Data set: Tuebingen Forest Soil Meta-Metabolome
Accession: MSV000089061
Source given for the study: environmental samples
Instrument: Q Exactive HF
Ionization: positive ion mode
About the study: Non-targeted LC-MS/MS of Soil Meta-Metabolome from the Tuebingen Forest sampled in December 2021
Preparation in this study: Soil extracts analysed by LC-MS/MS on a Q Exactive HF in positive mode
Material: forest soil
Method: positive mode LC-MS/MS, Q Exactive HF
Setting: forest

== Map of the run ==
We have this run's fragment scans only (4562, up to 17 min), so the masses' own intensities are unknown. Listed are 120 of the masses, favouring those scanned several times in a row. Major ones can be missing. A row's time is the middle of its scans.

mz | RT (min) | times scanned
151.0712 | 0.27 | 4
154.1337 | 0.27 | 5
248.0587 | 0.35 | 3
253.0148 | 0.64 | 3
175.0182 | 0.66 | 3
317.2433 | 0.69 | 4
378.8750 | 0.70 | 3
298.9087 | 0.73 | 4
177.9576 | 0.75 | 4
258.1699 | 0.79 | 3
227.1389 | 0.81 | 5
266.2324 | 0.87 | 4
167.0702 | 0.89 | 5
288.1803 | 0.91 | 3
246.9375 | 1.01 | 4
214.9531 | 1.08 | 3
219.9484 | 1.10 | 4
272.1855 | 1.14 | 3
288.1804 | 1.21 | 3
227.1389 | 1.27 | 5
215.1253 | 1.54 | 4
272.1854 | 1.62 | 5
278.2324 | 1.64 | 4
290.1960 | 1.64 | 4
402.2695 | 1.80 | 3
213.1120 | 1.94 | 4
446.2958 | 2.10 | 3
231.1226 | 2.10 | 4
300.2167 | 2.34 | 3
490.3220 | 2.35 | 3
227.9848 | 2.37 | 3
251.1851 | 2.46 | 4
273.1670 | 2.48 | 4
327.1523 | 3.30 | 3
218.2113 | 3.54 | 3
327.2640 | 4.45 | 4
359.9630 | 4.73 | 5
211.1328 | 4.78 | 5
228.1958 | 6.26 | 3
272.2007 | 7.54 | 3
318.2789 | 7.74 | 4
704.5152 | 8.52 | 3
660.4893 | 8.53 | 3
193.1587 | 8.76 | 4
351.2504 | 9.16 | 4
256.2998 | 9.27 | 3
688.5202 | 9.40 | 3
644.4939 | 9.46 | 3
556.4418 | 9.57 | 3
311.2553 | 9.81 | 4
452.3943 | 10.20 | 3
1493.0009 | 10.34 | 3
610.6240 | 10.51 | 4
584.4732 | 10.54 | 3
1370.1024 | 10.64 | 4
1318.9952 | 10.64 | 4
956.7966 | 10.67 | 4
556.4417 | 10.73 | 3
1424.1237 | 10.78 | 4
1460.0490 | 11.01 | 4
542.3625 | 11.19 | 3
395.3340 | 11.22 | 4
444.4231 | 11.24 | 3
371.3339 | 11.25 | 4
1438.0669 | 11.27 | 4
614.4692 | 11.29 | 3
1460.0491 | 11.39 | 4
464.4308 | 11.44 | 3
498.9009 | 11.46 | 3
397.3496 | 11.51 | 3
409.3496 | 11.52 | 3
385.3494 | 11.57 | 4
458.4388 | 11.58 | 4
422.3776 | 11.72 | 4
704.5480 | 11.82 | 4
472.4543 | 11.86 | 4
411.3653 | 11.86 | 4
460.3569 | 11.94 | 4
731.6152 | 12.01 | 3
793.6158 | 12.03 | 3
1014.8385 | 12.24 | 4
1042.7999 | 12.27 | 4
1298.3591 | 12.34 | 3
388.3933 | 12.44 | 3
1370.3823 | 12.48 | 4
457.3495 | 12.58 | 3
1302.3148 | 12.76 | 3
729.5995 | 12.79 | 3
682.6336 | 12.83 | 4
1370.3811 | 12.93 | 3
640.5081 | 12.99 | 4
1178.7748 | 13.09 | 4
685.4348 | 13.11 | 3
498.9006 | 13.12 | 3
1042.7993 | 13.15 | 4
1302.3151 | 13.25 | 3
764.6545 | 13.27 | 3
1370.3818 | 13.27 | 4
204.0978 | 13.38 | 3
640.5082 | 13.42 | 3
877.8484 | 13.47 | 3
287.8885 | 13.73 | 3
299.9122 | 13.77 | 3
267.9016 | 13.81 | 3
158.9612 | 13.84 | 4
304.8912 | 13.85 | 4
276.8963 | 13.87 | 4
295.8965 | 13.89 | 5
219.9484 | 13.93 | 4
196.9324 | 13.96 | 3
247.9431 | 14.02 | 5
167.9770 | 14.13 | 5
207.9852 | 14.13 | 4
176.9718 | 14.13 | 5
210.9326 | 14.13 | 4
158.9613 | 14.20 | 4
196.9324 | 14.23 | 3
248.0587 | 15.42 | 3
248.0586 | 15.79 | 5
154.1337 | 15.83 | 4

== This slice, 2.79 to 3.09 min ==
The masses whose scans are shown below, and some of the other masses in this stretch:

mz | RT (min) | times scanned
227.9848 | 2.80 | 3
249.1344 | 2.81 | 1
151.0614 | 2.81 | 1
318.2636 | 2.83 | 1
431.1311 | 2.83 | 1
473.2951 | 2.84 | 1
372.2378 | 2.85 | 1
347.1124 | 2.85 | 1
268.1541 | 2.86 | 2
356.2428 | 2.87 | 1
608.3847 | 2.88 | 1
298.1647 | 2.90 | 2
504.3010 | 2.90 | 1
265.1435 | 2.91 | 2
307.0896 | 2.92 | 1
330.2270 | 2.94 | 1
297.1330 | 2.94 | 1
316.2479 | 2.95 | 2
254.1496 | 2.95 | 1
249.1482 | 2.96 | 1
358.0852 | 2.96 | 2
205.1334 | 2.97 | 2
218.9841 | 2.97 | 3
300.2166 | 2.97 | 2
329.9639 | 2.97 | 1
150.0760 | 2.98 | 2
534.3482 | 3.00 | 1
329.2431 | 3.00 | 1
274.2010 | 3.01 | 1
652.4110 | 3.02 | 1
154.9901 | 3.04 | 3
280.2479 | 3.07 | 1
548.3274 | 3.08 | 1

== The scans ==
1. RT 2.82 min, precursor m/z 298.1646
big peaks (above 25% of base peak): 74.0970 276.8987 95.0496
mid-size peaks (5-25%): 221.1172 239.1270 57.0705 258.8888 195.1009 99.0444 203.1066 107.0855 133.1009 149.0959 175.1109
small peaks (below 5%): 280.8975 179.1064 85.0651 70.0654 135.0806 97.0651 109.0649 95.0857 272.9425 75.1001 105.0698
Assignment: The ion is C15H24NO5+. Confidence 0.94.
Peaks: 221.1172: C13H17O3+; 203.1066: C13H15O2+; 179.1064: C11H15O2+; 149.0959: C10H13O+; 135.0806: C9H11O+; 133.1009: C10H13+; 109.0649: C7H9O+; 107.0855: C8H11+; 105.0698: C8H9+; 99.0444: C5H7O2+; 97.0651: C6H9O+; 95.0857: C7H11+; 95.0496: C6H7O+; 85.0651: C5H9O+; 57.0705: C4H9+

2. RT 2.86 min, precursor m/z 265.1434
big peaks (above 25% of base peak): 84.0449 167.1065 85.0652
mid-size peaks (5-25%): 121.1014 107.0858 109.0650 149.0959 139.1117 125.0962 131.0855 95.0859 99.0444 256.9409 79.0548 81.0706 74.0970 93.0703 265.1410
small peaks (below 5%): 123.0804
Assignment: Tentative composition C15H21O4+. A better scan would help confirm this. Confidence 0.90.
Peaks: 167.1065: C10H15O2+; 149.0959: C10H13O+; 139.1117: C9H15O+; 131.0855: C10H11+; 125.0962: C8H13O+; 123.0804: C8H11O+; 121.1014: C9H13+; 109.0650: C7H9O+; 107.0858: C8H11+; 99.0444: C5H7O2+; 95.0859: C7H11+; 93.0703: C7H9+; 85.0652: C5H9O+; 81.0706: C6H9+; 79.0548: C6H7+

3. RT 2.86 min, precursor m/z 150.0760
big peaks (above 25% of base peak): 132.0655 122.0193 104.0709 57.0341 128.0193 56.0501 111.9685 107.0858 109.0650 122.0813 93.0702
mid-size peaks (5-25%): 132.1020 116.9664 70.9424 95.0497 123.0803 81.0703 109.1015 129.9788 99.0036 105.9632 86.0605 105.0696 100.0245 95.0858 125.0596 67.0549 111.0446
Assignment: Ion C5H12NO4+, likely [M+H]+ of C5H11NO4; structure open. Some main peaks are unassigned, so the spectrum may be mixed.

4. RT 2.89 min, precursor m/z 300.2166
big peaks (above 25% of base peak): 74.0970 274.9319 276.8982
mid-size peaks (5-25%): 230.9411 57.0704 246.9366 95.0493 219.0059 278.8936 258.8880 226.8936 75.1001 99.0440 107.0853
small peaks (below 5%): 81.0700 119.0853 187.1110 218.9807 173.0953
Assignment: The ion is C16H30NO4+. Confidence 0.99.
Peaks: 119.0853: C9H11+; 107.0853: C8H11+; 99.0440: C5H7O2+; 95.0493: C6H7O+; 81.0700: C6H9+; 57.0704: C4H9+

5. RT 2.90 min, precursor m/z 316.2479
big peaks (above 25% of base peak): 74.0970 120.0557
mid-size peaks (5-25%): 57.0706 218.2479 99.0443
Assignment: Tentative composition C17H34NO4+. Confidence 0.58.
Peaks: 99.0443: C5H7O2+; 57.0706: C4H9+

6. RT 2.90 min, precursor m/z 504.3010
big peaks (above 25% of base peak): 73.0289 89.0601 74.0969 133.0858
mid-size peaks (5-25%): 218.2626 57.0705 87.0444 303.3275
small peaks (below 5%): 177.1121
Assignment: The ion is C21H46NO12+. Confidence 0.97. Class: Carboxylic acids and derivatives.
Peaks: 177.1121: C8H17O4+; 133.0858: C6H13O3+; 89.0601: C4H9O2+; 87.0444: C4H7O2+; 73.0289: C3H5O2+; 57.0705: C4H9+

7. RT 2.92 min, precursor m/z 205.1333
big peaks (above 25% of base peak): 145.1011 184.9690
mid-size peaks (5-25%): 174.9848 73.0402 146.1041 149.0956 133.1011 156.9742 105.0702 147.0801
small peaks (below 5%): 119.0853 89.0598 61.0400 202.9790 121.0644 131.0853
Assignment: Ion C12H17N2O+, likely [M+H]+ of C12H16N2O; structure open. Some main peaks are unassigned, so the spectrum may be mixed.

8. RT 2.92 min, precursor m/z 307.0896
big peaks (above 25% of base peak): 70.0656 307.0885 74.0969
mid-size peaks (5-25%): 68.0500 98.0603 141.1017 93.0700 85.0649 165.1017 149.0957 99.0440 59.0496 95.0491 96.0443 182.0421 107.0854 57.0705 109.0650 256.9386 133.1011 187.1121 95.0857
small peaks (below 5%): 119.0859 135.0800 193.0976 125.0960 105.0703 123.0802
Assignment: By mass alone: 109.0650 C7H9O+, 99.0440 C5H7O2+, 98.0603 C5H8NO+, 96.0443 C5H6NO+, 95.0857 C7H11+, 95.0491 C6H7O+, 93.0700 C7H9+, 85.0649 C5H9O+, 74.0969 C4H12N+, 70.0656 C4H8N+, 68.0500 C4H6N+, 59.0496 C3H7O+, 57.0705 C4H9+. Often a marker: 70.0656 (proline immonium); isomers are possible. Candidate ion formulas, none certain: C18H15N2OS+ 0.46. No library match.

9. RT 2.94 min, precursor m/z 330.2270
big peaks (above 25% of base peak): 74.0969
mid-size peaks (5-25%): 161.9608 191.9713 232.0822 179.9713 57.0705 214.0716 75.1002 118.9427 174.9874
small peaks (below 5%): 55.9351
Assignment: Tentative composition C17H32NO5+. Confidence 0.89.
Peaks: 74.0969: C4H12N+; 57.0705: C4H9+

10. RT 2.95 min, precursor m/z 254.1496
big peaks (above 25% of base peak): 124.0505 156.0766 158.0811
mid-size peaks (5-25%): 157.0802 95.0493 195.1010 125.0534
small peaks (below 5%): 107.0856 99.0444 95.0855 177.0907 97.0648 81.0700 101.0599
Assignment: By mass alone: 124.0505 C5H6N3O+, 95.0493 C6H7O+. No formula scored well. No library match.

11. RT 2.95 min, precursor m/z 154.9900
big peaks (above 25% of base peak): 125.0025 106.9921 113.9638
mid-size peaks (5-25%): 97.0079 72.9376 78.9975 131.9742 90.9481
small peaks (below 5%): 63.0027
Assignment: Reads as iron adduct ion (FeC4H7N2O+). A better scan would help confirm this. Confidence 0.89.

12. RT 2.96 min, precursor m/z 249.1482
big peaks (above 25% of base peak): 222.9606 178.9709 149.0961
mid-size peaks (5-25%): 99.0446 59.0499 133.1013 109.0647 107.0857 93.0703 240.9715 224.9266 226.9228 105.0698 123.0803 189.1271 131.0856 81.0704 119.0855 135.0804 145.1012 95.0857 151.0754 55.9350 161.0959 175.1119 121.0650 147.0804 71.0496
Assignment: Ion C15H21O3+, likely [M+H]+ of C15H20O3; structure open. Confidence 0.87.
Peaks: 189.1271: C13H17O+; 175.1119: C12H15O+; 161.0959: C11H13O+; 151.0754: C9H11O2+; 149.0961: C10H13O+; 147.0804: C10H11O+; 145.1012: C11H13+; 135.0804: C9H11O+; 133.1013: C10H13+; 131.0856: C10H11+; 123.0803: C8H11O+; 121.0650: C8H9O+; 119.0855: C9H11+; 109.0647: C7H9O+; 107.0857: C8H11+; 105.0698: C8H9+; 99.0446: C5H7O2+; 95.0857: C7H11+; 93.0703: C7H9+; 81.0704: C6H9+; 71.0496: C4H7O+; 59.0499: C3H7O+

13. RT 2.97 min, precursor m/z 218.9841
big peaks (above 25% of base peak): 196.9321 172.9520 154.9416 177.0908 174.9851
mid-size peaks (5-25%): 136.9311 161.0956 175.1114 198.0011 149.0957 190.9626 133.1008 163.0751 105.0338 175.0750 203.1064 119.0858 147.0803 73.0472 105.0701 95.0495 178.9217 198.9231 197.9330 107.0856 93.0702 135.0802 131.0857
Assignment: No formula scored well. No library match.

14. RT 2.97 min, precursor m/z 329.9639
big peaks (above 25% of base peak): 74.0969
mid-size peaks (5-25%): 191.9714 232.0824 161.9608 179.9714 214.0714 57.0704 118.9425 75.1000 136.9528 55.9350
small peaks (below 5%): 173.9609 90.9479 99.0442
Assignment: By mass alone: 74.0969 C4H12N+, 57.0704 C4H9+. No formula scored well. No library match.

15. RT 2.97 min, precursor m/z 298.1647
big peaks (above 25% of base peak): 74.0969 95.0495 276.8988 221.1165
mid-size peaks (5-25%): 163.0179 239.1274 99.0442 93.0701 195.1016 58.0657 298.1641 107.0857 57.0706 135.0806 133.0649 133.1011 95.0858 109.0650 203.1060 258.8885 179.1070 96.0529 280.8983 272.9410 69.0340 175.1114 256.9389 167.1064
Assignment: The ion is C15H24NO5+. Confidence 0.94.
Peaks: 298.1641: C15H24NO5+ precursor; 195.1016: C11H15O3+; 179.1070: C11H15O2+; 175.1114: C12H15O+; 167.1064: C10H15O2+; 135.0806: C9H11O+; 133.1011: C10H13+; 133.0649: C9H9O+; 109.0650: C7H9O+; 107.0857: C8H11+; 99.0442: C5H7O2+; 95.0858: C7H11+; 95.0495: C6H7O+; 93.0701: C7H9+; 69.0340: C4H5O+; 57.0706: C4H9+

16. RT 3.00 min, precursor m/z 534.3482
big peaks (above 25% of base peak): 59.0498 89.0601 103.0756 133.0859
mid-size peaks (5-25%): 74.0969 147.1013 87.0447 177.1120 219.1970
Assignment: [M+NH4]+ of C23H48O12, probably COCCOCCOCCOCCOCCOCCOCCOCCOCCOCCOCCO. Confidence 0.72. Class: Organooxygen compounds.
Peaks: 219.1970: C12H27O3+; 177.1120: C8H17O4+; 147.1013: C7H15O3+; 133.0859: C6H13O3+; 103.0756: C5H11O2+; 89.0601: C4H9O2+; 87.0447: C4H7O2+; 59.0498: C3H7O+
Chance of each structure for C23H48O12 [M+NH4]+: 72% COCCOCCOCCOCCOCCOCCOCCOCCOCCOCCOCCO; 28% not listed

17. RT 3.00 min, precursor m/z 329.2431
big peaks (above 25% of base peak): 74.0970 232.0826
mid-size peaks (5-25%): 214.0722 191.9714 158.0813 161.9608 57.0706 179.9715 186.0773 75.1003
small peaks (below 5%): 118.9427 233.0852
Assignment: The ion is C17H33N2O4+. Another ion of the same compound would help confirm this. Confidence 0.92.
Peaks: 186.0773: C8H12NO4+; 158.0813: C7H12NO3+; 74.0970: C4H12N+; 57.0706: C4H9+

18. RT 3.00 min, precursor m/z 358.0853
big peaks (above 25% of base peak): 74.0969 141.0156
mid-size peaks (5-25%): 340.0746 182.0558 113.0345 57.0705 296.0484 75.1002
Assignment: By mass alone: 113.0345 C4H5N2O2+, 74.0969 C4H12N+, 57.0705 C4H9+. No formula scored well. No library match.

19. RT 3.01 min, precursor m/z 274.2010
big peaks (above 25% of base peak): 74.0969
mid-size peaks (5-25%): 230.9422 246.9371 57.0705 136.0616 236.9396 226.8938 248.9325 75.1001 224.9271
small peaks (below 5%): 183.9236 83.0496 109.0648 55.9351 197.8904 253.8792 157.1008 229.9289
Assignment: Tentative composition C14H28NO4+. Confidence 0.79.
Peaks: 157.1008: C12H13+; 109.0648: C7H9O+; 83.0496: C5H7O+; 57.0705: C4H9+

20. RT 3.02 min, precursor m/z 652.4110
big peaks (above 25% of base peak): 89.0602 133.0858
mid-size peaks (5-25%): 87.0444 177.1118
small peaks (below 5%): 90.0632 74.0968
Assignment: [M+NH4]+ of C28H58O15, probably HO-PEG14-OH, OCCOCCOCCOCCOCCOCCOCCOCCOCCOCCOCCOCCOCCOCCO. Confidence 0.84. Class: Organooxygen compounds.
Peaks: 177.1118: C8H17O4+; 133.0858: C6H13O3+; 89.0602: C4H9O2+; 87.0444: C4H7O2+
Chance of each structure for C28H58O15 [M+NH4]+: 84% HO-PEG14-OH, OCCOCCOCCOCCOCCOCCOCCOCCOCCOCCOCCOCCOCCOCCO; 16% not listed

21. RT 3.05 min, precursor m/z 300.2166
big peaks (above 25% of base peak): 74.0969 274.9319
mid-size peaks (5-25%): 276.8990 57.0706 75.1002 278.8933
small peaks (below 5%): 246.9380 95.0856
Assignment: The ion is C16H30NO4+. Confidence 0.99.
Peaks: 95.0856: C7H11+; 57.0706: C4H9+

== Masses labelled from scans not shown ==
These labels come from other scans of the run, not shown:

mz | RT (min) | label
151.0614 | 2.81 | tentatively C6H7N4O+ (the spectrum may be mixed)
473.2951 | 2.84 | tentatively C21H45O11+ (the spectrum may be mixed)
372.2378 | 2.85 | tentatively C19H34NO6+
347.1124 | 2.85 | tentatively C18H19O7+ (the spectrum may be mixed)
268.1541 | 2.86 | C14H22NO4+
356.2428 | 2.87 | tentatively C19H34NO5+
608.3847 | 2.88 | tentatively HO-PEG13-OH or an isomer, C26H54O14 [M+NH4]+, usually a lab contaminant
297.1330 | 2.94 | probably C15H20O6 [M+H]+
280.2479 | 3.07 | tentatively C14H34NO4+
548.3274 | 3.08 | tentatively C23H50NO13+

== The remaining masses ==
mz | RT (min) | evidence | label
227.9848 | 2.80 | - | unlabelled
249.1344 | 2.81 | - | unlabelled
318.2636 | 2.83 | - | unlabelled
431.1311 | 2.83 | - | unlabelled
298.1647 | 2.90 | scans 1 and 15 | C15H24NO5+
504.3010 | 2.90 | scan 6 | C21H46NO12+
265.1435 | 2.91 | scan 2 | tentatively C15H21O4+
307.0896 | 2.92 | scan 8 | unlabelled
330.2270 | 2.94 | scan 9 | tentatively C17H32NO5+
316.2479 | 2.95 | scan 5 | tentatively C17H34NO4+
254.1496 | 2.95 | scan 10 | unlabelled
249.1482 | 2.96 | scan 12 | probably C15H20O3 [M+H]+
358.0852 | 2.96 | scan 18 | unlabelled
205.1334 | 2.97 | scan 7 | probably C12H16N2O [M+H]+ (the spectrum may be mixed)
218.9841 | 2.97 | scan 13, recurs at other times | unlabelled (perhaps background, or a peak's tail)
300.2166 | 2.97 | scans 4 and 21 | C16H30NO4+
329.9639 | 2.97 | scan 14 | unlabelled
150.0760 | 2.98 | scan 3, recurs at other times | probably C5H11NO4 [M+H]+ (the spectrum may be mixed) (perhaps background, or a peak's tail)
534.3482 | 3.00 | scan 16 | likely COCCOCCOCCOCCOCCOCCOCCOCCOCCOCCOCCO, C23H48O12 [M+NH4]+, usually a lab contaminant
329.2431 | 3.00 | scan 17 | probably C17H33N2O4+
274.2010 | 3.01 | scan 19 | tentatively C14H28NO4+
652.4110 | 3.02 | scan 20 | likely HO-PEG14-OH, C28H58O15 [M+NH4]+, usually a lab contaminant
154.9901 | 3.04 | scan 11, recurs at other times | probably an iron adduct ion (perhaps background, or a peak's tail)